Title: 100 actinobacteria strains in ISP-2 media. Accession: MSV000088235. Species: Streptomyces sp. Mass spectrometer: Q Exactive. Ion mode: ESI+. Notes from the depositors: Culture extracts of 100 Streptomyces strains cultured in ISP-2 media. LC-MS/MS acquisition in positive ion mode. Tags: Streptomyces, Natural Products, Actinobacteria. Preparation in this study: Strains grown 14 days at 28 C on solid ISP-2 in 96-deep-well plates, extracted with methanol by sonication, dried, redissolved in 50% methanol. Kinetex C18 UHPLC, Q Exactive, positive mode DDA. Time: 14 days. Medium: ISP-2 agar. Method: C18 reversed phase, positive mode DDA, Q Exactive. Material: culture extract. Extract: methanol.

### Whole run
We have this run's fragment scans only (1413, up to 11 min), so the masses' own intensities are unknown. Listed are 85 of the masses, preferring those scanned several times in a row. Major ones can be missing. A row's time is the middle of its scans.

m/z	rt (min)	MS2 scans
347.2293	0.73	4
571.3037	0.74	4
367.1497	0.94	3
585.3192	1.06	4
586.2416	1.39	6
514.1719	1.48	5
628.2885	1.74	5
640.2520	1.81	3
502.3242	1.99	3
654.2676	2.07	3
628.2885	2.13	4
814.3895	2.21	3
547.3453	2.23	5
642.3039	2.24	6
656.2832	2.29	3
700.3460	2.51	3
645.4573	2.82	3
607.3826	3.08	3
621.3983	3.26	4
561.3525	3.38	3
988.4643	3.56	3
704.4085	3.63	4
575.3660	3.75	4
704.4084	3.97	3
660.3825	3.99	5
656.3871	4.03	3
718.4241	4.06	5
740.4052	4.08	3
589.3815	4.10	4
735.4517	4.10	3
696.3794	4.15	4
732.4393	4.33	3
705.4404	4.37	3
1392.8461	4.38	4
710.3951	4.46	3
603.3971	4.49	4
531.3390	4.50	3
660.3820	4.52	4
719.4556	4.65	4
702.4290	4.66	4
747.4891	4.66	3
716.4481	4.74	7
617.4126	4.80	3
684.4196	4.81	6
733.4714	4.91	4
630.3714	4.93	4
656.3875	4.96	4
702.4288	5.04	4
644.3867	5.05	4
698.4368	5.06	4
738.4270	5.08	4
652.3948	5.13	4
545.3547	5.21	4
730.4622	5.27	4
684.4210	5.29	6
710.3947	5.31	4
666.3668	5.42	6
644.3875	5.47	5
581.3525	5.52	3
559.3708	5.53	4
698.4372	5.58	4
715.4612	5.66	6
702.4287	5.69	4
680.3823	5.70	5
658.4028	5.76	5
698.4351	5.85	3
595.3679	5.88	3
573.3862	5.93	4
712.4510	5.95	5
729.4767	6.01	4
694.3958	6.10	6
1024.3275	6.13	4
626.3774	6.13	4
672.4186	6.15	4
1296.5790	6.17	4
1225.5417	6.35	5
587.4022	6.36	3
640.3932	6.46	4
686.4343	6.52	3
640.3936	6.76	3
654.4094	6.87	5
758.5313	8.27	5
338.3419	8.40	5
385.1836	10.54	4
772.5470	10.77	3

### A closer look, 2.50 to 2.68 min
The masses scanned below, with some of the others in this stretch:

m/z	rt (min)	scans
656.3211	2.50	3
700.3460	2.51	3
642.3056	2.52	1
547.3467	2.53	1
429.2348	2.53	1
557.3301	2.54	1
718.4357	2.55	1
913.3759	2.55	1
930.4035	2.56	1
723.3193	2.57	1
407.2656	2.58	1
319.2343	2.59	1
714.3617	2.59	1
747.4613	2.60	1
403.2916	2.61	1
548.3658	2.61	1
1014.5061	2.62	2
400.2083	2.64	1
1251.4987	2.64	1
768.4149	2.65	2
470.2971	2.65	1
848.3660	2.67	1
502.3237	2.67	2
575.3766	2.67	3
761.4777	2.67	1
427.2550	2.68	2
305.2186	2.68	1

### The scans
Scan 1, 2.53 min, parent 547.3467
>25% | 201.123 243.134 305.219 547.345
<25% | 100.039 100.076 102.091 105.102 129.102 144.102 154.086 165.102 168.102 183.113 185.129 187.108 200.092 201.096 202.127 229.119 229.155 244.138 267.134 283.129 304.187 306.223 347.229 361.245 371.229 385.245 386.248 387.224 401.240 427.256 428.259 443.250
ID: Ion C24H47N6O8+, likely [M+H]+ of C24H46N6O8; structure open. Class: Fatty Acyls.
Possible structures for C24H46N6O8 [M+H]+ (probability):
  CC(=O)N(O)CCCCCNC(=O)CCC(=O)N(O)CCCCCNC(=O)CCC(=O)N(O)CCCCN, p=0.52
  something else, p=0.48

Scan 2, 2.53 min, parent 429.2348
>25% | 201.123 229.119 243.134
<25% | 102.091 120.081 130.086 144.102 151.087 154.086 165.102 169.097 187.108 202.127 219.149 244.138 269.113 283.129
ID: Peaks explained: 243.134 C11H19N2O4+, 229.119 C10H17N2O4+, 144.102 C7H14NO2+. Tentative composition C19H33N4O7+. Possibly formed in the source.

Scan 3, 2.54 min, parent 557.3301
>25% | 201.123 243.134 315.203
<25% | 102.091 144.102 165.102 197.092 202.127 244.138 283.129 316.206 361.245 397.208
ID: Assigned ions: 397.208 C18H29N4O6+, 315.203 C14H27N4O4+, 197.092 C9H13N2O3+. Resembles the [M+H]+ spectrum of deferoxamine (CC(=O)N(O)CCCCCNC(=O)CCC(=O)N(O)CCCCCNC(=O)CCC(=O)N(O)CCCCCN, m/z 561.3606); the precursor differs by -H4. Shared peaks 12, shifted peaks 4. Ion C25H45N6O8+, neutral C25H44N6O8. The scaffold is a hypothesis.

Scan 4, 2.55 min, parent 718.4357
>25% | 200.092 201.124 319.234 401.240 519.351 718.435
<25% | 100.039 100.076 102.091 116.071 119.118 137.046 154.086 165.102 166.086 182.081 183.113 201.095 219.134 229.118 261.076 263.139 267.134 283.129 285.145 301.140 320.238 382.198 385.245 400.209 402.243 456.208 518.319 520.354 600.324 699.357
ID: Ion C32H60N7O11+, likely [M+H]+ of C32H59N7O11; structure open.

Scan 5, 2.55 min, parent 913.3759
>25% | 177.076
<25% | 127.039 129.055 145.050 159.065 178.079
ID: Small ions: 129.055 C6H9O3+, 127.039 C6H7O3+. No confident formula. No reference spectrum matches.

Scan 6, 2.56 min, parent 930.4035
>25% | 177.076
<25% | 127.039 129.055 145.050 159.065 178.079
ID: Small ions: 129.055 C6H9O3+, 127.039 C6H7O3+. No confident formula. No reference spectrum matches.

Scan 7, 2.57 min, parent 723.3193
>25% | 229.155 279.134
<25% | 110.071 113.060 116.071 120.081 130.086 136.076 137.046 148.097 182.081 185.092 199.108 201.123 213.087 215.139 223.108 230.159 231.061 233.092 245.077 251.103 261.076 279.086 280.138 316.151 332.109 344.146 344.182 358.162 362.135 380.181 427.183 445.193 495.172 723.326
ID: Small ions: 136.076 C8H10NO+, 130.086 C6H12NO2+. No confident formula. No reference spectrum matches.

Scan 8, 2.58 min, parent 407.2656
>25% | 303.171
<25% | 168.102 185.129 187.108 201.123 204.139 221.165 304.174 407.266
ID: Tentative composition C21H35N4O4+. Another ion of the same compound would help confirm this.

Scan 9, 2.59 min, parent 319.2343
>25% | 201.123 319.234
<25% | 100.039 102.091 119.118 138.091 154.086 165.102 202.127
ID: The ion is C14H31N4O4+. Possibly formed in the source.

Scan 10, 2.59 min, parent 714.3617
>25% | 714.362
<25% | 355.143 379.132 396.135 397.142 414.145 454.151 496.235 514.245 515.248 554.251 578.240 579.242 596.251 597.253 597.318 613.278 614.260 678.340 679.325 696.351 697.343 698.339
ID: Losses from the precursor: H2O to 696.351. Peaks explained: 696.351 C33H51N7NaO6S+, 596.251 C28H39N5NaO6S+, 578.240 C25H36N7O7S+, 554.251 C25H37N7NaO4S+. Tentative composition C33H53N7NaO7S+.

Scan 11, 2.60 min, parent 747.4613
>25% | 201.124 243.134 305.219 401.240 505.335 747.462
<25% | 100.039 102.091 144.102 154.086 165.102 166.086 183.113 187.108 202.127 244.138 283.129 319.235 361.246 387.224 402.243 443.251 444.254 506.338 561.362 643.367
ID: Peaks explained: 187.108 C8H15N2O3+, 183.113 C9H15N2O2+, 166.086 C9H12NO2+, 165.102 C9H13N2O+. Ion C33H63N8O11+, likely [M+H]+ of C33H62N8O11; structure open.
Possible structures for C33H62N8O11 [M+H]+ (probability):
  CC(=O)NCCCCCN(O)C(=O)NCCCCCN(O)C(=O)CCC(=O)NCCCCCN(O)C(=O)CCC(=O)NCCCCCN(O)C(C)=O, p=0.10
  CC(=O)N(O)CCCCCNC(=O)CCC(=O)N(O)CCCCCNC(=O)CCC(=O)N(O)CCCCCNC(=O)CCC(=O)N(O)CCCCN (in silico), p=0.08
  something else, p=0.82

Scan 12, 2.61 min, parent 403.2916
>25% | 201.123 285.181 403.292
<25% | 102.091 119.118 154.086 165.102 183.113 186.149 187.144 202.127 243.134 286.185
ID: Small ions: 165.102 C9H13N2O+, 102.091 C5H12NO+. Formula candidates: C19H39N4O5+, score 0.67. Top candidate: [M+H]+ of C19H38N4O5. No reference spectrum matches.

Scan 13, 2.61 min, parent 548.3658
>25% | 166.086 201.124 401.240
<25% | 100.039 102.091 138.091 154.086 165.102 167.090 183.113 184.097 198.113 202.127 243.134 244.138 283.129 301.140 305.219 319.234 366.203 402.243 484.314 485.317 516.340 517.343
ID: Losses from the precursor: CH4O to 516.340. Ion C25H50N5O8+, likely [M+H]+ of C25H49N5O8; structure open.

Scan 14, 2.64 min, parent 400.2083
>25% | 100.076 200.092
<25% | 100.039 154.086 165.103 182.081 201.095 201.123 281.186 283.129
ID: Tentative composition C18H30N3O7+.

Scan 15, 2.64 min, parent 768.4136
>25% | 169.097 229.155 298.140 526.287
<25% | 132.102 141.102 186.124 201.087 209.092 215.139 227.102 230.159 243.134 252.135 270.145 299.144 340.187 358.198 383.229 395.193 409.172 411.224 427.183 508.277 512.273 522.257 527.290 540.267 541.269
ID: Small ions: 169.097 C8H13N2O2+, 141.102 C7H13N2O+, 132.102 C6H14NO2+. No confident formula. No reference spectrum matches.

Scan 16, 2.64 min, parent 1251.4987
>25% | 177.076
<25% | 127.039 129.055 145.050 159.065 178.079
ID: Small ions: 129.055 C6H9O3+, 127.039 C6H7O3+. No confident formula. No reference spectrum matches.

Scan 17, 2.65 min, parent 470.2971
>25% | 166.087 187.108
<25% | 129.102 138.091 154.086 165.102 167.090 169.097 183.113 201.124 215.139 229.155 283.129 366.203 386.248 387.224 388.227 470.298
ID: No confident formula. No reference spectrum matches.

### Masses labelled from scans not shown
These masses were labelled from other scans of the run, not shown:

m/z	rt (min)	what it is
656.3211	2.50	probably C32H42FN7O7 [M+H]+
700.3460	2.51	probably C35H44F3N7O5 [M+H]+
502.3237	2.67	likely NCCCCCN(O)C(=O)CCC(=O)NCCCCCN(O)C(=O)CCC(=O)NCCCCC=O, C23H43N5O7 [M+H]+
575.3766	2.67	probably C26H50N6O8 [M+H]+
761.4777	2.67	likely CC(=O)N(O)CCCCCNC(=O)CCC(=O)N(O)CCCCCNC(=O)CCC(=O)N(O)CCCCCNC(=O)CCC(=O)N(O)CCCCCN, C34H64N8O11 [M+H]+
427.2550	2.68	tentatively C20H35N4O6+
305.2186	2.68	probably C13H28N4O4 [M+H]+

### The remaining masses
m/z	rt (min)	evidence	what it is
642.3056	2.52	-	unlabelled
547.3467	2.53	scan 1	probably C24H46N6O8 [M+H]+
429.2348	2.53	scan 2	tentatively C19H33N4O7+
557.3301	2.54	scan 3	probably C25H44N6O8 [M+H]+
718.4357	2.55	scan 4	probably C32H59N7O11 [M+H]+
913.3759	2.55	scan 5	unlabelled
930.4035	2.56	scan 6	unlabelled
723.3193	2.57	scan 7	unlabelled
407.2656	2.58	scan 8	tentatively C21H35N4O4+
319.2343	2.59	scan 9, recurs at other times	C14H31N4O4+ (perhaps background, or a peak's tail)
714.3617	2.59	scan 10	tentatively C33H53N7NaO7S+
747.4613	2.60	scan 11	probably C33H62N8O11 [M+H]+
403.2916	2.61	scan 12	unlabelled
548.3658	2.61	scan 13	probably C25H49N5O8 [M+H]+
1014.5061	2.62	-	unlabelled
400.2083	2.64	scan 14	tentatively C18H30N3O7+
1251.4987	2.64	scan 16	unlabelled
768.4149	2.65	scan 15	unlabelled
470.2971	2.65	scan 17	unlabelled
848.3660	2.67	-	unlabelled